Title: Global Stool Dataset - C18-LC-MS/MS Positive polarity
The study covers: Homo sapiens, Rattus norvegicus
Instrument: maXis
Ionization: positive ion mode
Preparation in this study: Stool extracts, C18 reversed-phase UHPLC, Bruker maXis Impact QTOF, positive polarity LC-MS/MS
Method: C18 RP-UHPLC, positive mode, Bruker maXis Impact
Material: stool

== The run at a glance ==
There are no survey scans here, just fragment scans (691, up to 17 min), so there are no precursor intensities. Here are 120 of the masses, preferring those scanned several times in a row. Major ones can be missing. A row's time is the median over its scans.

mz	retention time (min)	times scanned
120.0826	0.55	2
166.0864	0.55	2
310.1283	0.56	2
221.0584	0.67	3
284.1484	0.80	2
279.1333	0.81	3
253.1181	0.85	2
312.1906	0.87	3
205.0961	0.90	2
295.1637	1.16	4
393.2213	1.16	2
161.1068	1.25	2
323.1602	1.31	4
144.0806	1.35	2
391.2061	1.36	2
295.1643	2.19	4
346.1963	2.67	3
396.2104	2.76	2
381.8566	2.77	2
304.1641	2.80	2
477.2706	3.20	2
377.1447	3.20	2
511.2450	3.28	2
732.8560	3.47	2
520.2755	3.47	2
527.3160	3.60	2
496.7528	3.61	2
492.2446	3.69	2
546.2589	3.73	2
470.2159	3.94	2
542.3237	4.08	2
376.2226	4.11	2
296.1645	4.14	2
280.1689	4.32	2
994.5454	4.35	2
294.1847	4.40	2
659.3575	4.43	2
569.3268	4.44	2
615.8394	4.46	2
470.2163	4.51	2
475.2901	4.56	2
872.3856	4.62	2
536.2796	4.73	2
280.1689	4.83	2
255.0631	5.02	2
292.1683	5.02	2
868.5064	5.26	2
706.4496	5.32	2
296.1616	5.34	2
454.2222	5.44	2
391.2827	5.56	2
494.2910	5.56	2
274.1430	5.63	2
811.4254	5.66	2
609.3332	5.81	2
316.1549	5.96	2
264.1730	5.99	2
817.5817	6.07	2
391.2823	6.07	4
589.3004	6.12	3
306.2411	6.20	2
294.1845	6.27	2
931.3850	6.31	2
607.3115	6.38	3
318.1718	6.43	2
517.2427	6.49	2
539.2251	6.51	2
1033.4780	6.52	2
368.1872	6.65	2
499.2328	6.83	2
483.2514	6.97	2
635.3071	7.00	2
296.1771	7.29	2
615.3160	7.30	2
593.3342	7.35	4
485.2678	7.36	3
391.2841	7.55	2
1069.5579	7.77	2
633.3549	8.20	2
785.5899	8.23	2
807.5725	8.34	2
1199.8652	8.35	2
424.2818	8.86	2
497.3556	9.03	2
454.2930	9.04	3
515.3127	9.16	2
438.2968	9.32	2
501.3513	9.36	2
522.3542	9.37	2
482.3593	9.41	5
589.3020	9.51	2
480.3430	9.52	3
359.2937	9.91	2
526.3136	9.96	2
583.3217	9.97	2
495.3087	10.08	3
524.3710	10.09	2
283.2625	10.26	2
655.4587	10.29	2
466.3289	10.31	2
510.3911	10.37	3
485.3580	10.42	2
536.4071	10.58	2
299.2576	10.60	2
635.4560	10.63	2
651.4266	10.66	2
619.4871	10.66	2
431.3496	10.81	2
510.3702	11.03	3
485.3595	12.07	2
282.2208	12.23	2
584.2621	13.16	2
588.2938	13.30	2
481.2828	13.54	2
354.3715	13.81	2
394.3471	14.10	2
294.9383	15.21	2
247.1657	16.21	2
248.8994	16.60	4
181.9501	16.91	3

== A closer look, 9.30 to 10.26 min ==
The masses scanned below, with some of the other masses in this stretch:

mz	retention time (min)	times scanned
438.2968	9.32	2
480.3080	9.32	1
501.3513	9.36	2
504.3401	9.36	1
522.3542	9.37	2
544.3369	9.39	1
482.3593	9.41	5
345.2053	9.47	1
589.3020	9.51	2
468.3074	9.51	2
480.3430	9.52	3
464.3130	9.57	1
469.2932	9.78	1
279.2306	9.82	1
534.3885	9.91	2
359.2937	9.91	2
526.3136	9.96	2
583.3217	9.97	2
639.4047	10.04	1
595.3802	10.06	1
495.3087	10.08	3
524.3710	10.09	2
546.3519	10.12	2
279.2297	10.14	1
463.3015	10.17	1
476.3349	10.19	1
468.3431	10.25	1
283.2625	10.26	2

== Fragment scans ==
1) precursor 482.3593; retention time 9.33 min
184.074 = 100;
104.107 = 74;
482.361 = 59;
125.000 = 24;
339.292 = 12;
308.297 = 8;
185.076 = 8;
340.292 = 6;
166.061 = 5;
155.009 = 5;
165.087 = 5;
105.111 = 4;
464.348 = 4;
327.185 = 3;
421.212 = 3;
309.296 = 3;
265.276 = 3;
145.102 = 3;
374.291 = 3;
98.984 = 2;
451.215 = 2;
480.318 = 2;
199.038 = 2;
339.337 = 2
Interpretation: Likely the lipid LPC O-16:0 (C24H52NO6P, [M+H]+). Estimated probability 0.72.
Peaks: 104.107 C5H14NO+; 125.000 C2H6O4P+; 155.009 C3H8O5P+; 184.074 C5H15NO4P+; 464.348 C24H51NO5P+ (loss of H2O); 482.361 C24H53NO6P+ (precursor)

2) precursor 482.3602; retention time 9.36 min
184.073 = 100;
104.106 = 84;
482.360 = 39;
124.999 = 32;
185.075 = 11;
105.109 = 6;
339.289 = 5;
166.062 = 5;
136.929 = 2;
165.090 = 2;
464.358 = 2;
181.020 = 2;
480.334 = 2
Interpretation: Likely the lipid LPC O-16:0 (C24H52NO6P, [M+H]+). Estimated probability 0.74.
Peaks: 104.106 C5H14NO+; 124.999 C2H6O4P+; 166.062 C5H13NO3P+; 184.073 C5H15NO4P+; 339.289 C21H39O3+; 482.360 C24H53NO6P+ (precursor)

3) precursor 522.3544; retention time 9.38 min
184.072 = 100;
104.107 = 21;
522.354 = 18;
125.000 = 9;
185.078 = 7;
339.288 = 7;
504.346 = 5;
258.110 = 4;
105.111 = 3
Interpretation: lysophosphatidylcholine; LPC 18:1; C26H52NO7P; [M+H]+.
Peaks: 104.107 C5H14NO+; 125.000 C2H6O4P+; 184.072 C5H15NO4P+; 339.288 C21H39O3+ (loss of C5H14NO4P); 504.346 C26H51NO6P+ (loss of H2O); 522.354 C26H53NO7P+ (precursor)

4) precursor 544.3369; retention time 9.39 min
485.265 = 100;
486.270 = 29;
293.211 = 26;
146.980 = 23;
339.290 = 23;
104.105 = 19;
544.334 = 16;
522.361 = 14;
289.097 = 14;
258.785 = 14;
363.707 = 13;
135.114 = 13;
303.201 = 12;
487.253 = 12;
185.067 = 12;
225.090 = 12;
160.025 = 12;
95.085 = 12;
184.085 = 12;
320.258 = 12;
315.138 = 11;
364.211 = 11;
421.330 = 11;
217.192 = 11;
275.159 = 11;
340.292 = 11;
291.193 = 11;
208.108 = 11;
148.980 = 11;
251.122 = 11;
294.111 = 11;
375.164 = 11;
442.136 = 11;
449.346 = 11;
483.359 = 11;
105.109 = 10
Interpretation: Elutes with scan 3, and the two masses fit one molecule, C26H52NO7P, as [M+H]+ there and [M+Na]+ here. The ion is then C26H52NNaO7P+.

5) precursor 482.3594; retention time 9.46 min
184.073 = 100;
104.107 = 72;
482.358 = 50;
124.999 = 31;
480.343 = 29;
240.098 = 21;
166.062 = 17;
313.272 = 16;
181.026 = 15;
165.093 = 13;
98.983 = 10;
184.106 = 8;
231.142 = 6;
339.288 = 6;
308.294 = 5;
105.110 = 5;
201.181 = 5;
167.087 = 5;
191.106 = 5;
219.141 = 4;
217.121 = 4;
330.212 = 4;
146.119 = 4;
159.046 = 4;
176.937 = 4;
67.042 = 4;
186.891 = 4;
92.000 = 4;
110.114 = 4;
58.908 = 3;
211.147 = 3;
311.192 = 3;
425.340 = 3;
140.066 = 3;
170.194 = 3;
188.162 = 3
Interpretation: Likely the lipid LPC O-16:0 (C24H52NO6P, [M+H]+). Estimated probability 0.71.
Peaks: 98.983 H4O4P+; 104.107 C5H14NO+; 124.999 C2H6O4P+; 166.062 C5H13NO3P+; 184.073 C5H15NO4P+; 191.106 C12H15O2+; 217.121 C14H17O2+; 240.098 C8H19NO5P+; 313.272 C19H37O3+; 339.288 C21H39O3+; 482.358 C24H53NO6P+ (precursor)

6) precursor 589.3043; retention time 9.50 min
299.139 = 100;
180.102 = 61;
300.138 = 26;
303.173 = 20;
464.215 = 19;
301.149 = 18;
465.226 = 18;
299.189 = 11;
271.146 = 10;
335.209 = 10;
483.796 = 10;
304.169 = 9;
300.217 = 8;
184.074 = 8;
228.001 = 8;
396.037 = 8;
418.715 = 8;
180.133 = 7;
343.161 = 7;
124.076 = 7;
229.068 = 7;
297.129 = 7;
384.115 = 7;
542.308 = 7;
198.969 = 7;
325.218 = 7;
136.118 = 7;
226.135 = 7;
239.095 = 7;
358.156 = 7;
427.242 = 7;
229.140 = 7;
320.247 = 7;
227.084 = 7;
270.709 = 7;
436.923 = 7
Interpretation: Tentative composition C33H41N4O6+. This scan alone may not settle the call. Estimated probability 0.63.
Candidates for C33H40N4O6 [M+H]+, with the chance of each: CCC1=C(C)C(=Cc2[nH]c(Cc3[nH]c(C=C4NC(=O)C(C)=C4CC)c(C)c3CCC(=O)O)c(CCC(=O)O)c2C)NC1=O, p=21%; CCC1=C(C)C(Cc2[nH]c(Cc3[nH]c(CC4=NC(=O)C(C)=C4CC)c(C)c3CCC(=O)O)c(CCC(=O)O)c2C)=NC1=O, p=3%; something else, p=76%
Peaks: 124.076 C7H10NO+; 180.102 C10H14NO2+; 180.133 C6H18N3O3+; 227.084 C18H11+; 271.146 C21H19+; 299.139 C17H19N2O3+; 300.138 C21H18NO+; 300.217 C16H30NO4+; 301.149 C12H21N4O5+; 303.173 C22H23O+; 304.169 C21H22NO+; 343.161 C14H23N4O6+; 384.115 C19H18N3O6+; 464.215 C26H30N3O5+ (loss of C7H11NO); 465.226 C28H33O6+ (loss of C5H8N4)

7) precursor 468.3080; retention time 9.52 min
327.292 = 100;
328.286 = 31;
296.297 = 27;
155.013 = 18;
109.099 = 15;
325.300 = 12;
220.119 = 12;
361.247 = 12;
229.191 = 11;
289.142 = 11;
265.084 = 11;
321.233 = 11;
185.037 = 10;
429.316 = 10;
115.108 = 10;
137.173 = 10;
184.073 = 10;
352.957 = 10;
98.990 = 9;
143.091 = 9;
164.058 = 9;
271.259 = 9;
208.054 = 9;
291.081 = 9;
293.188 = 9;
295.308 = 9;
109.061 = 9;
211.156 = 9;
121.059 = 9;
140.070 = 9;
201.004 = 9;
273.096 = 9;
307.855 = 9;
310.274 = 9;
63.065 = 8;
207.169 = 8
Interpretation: Composition C22H47NO7P+; not identified further.

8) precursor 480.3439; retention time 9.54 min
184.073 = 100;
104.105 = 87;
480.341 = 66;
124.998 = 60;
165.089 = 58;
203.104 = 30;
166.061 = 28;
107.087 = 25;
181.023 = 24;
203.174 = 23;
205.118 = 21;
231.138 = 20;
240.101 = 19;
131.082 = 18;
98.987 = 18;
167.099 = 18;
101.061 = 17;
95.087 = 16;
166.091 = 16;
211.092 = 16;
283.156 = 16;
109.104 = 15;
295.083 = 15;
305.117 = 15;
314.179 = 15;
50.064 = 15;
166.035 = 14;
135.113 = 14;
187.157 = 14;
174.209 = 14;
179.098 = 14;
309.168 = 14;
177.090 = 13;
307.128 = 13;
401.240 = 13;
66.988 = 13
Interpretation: C24H51NO6P+; most likely C24H50NO6P as [M+H]+. No structure assigned.

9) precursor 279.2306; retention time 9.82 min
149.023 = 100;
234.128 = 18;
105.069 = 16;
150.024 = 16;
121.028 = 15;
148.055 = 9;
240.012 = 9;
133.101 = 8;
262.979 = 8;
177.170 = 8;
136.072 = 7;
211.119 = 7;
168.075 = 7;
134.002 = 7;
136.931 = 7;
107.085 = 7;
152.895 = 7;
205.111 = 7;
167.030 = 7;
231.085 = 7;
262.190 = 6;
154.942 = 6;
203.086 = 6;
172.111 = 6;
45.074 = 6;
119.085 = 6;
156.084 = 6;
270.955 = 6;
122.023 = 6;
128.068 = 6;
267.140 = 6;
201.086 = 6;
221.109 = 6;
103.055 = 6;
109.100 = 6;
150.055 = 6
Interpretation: Tentative composition C18H31O2+. This scan alone may not settle the call. Some main peaks are unassigned, so the spectrum may be mixed.

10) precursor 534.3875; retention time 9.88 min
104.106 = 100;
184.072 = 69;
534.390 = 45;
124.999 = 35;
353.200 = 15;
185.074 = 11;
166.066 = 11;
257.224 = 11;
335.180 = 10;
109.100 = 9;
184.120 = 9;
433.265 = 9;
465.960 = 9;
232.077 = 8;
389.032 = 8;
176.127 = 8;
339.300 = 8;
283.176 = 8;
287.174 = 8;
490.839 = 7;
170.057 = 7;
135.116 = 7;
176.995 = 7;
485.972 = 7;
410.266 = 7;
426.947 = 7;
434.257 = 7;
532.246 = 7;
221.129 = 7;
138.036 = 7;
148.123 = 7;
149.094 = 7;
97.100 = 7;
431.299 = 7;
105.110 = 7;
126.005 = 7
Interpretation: Low-mass fragments fit 135.116 C10H15+, 109.100 C8H13+, 104.106 C5H14NO+, 97.100 C7H13+. Commonly read as 104.106 (choline), though other structures fit. Formula: undetermined. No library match.

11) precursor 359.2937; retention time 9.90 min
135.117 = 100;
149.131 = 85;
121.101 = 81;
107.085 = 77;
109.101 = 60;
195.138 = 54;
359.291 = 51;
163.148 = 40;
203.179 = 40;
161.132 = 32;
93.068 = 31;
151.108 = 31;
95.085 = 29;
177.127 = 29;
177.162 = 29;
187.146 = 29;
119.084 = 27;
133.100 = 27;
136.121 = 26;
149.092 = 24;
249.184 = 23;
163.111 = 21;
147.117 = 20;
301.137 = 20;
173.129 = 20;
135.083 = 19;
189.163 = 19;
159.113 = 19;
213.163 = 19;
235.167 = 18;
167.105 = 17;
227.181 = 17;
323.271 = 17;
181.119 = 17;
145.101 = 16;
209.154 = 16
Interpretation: Tentatively Lithocholic acid, CC(CCC(=O)O)C1CCC2C3CCC4CC(O)CCC4(C)C3CCC12C or a related isomer (C24H40O3, [M+H-H2O]+). Estimated probability 0.54. Likely class: Steroids and steroid derivatives.
Candidates for C24H40O3 [M+H-H2O]+, with the chance of each: Lithocholic acid, CC(CCC(=O)O)C1CCC2C3CCC4CC(O)CCC4(C)C3CCC12C, p=42%; CC(CCC(=O)O)C1CCC2C3CCC4CCCC(O)C4(C)C3CCC12C, p=4%; CC(CCC1CCC2C3CCC4CC(O)CCC4(C)C3CCC12C)C(=O)O, p=3%; something else, p=51%
Peaks: 95.085 C7H11+; 107.085 C8H11+; 109.101 C8H13+; 119.084 C9H11+; 121.101 C9H13+; 133.100 C10H13+; 135.117 C10H15+; 145.101 C11H13+; 147.117 C11H15+; 149.131 C11H17+; 161.132 C12H17+ (loss of C12H22O2); 163.111 C11H15O+ (loss of C13H24O); 163.148 C12H19+ (loss of C12H20O2); 167.105 C10H15O2+ (loss of C14H24); 177.127 C12H17O+ (loss of C12H22O); 177.162 C13H21+ (loss of C11H18O2); 189.163 C14H21+ (loss of C10H18O2); 195.138 C12H19O2+ (loss of C12H20); 203.179 C15H23+ (loss of C9H16O2); 209.154 C13H21O2+ (loss of C11H18); 213.163 C16H21+ (loss of C8H18O2); 249.184 C16H25O2+ (loss of C8H14); 323.271 C24H35+ (loss of 2 H2O); 359.291 C24H39O2+ (precursor)

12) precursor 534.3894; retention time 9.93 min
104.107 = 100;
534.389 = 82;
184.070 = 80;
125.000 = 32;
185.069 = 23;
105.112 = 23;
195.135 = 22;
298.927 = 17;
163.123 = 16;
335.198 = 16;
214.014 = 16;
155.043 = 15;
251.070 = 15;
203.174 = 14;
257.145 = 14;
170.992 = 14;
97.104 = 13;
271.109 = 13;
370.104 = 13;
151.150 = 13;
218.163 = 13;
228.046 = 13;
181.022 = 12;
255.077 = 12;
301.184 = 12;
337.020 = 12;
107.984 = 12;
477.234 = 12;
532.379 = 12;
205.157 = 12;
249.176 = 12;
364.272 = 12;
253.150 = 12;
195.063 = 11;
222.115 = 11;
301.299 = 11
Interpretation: Tentative composition C28H57NO6P+.

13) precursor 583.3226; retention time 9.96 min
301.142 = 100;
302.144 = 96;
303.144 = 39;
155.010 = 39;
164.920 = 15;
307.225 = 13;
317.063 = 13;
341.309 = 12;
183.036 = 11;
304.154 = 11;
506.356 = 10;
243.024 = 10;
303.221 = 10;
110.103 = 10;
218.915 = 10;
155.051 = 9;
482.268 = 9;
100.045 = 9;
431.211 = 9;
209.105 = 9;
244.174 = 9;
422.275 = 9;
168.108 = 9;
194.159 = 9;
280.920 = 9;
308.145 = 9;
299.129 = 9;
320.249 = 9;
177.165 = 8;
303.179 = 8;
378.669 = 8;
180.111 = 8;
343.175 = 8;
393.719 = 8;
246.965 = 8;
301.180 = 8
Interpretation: Tentative composition C27H52O11P+. This ion alone may not settle the call. Estimated probability 0.66.
Peaks: 155.010 C3H8O5P+; 243.024 C6H12O8P+; 301.180 C19H25O3+; 303.144 C14H23O7+; 303.179 C15H27O6+; 307.225 C19H31O3+; 343.175 C17H27O7+

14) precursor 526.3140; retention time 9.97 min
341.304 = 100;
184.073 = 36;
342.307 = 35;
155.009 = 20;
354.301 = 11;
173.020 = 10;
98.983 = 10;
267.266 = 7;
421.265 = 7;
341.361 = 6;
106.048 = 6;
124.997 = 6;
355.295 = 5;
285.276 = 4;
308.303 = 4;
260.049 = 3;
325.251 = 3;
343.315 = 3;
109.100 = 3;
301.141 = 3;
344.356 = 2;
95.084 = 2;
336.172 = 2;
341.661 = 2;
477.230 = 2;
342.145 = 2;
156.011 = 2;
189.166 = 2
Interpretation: A weak lead: LPS 18:0, C24H48NO9P, [M+H]+. Estimated probability 0.55.
Peaks: 98.983 H4O4P+; 155.009 C3H8O5P+; 173.020 C3H10O6P+; 184.073 C5H15NO4P+; 267.266 C18H35O+; 285.276 C18H37O2+; 341.304 C21H41O3+ (loss of C3H8NO6P); 354.301 C21H40NO3+ (loss of C3H9O6P)

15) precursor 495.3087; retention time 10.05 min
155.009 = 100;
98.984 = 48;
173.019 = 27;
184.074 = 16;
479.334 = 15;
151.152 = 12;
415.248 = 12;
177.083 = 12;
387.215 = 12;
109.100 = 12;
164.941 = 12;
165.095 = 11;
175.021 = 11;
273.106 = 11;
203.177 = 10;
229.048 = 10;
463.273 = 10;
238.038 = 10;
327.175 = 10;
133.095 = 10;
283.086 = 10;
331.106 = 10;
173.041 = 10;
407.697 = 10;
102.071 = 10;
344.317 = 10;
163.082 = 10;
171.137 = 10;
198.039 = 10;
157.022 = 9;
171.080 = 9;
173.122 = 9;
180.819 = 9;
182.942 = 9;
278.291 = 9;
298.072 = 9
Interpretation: Tentative composition C24H48O8P+. Estimated probability 0.52.
Peaks: 98.984 H4O4P+; 109.100 C8H13+; 155.009 C3H8O5P+; 171.080 C12H11O+; 171.137 C10H19O2+; 173.019 C3H10O6P+; 387.215 C16H36O8P+ (loss of C8H12)

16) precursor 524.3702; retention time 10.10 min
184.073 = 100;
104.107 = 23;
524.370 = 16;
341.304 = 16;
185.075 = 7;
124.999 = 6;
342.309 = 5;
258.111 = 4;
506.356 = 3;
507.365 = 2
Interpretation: Level 3: LPC 18:0 | C26H54NO7P | [M+H]+.
Peaks: 104.107 C5H14NO+; 124.999 C2H6O4P+; 184.073 C5H15NO4P+; 341.304 C21H41O3+ (loss of C5H14NO4P); 524.370 C26H55NO7P+ (precursor)

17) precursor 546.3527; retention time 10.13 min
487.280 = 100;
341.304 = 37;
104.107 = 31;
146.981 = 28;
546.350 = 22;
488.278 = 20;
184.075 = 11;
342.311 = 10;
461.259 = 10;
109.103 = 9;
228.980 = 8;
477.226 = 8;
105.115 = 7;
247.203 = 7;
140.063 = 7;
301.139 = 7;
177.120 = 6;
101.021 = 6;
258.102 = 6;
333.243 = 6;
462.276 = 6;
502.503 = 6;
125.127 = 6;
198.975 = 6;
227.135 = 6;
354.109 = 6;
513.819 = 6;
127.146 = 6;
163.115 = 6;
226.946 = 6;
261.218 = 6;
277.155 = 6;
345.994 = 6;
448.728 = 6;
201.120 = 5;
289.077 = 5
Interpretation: Elutes with scan 16, and together they fit one molecule, C26H54NO7P, as [M+H]+ there and [M+Na]+ here. Likely the lipid LPC 18:0 (C26H54NO7P, [M+Na]+). Estimated probability 0.89.
Peaks: 101.021 C2H6NaO3+; 104.107 C5H14NO+; 146.981 C2H5NaO4P+; 184.075 C12H10NO+; 301.139 C11H26O7P+; 341.304 C21H41O3+; 461.259 C21H43NaO7P+ (loss of C5H11N); 487.280 C23H45NaO7P+ (loss of C3H9N); 546.350 C26H54NNaO7P+ (precursor)

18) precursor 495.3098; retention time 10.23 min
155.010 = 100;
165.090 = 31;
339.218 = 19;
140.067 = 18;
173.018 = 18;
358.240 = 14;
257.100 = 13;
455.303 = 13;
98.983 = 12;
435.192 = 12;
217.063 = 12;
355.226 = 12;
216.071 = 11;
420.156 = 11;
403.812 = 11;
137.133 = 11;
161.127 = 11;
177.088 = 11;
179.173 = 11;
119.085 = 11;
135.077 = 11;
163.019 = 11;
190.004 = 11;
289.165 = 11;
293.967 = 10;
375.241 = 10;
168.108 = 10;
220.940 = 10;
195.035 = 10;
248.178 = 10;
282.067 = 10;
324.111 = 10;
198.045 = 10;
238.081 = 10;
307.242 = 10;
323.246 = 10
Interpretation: Tentative composition C24H48O8P+. This scan alone may not settle the call.

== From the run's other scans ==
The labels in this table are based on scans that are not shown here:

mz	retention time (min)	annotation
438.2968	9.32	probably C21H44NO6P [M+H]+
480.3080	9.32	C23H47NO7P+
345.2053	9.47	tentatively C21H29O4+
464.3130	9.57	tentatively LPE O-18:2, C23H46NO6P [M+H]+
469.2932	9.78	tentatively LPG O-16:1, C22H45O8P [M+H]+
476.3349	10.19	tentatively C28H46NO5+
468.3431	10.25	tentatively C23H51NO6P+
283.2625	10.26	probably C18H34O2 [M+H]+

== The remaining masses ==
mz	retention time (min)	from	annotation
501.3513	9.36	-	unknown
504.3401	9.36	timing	probably [M+Na]+ of the molecule that gives 482.3593 (likely LPC O-16:0)
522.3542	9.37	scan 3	LPC 18:1, C26H52NO7P [M+H]+
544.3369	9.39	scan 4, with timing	probably [M+Na]+ of the molecule that gives 522.3542 (LPC 18:1)
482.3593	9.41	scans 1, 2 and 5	likely LPC O-16:0, C24H52NO6P [M+H]+
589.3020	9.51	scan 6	tentatively C33H41N4O6+
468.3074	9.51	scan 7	probably C22H47NO7P+
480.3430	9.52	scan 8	probably C24H50NO6P [M+H]+
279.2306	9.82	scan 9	tentatively C18H31O2+ (the spectrum may be mixed)
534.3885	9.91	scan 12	tentatively C28H57NO6P+
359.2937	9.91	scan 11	tentatively Lithocholic acid or an isomer, C24H40O3 [M+H-H2O]+
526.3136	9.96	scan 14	tentatively LPS 18:0, C24H48NO9P [M+H]+
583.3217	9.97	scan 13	tentatively C27H52O11P+
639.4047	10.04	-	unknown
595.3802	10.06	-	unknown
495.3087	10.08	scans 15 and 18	tentatively C24H48O8P+
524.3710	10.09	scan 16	LPC 18:0, C26H54NO7P [M+H]+
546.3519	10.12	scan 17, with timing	probably [M+Na]+ of the molecule that gives 524.3710 (LPC 18:0)
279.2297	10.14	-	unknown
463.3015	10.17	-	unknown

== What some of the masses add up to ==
- At 9.37 min, 2 masses probably come from one molecule, LPC 18:1 (C26H52NO7P): 522.3542 [M+H]+ and 544.3369 [M+Na]+.
- At 9.41 min, 2 masses probably come from one molecule, likely LPC O-16:0 (C24H52NO6P): 482.3593 [M+H]+ and 504.3401 [M+Na]+.
- At 10.09 min, 2 masses probably come from one molecule, LPC 18:0 (C26H54NO7P): 524.3710 [M+H]+ and 546.3519 [M+Na]+.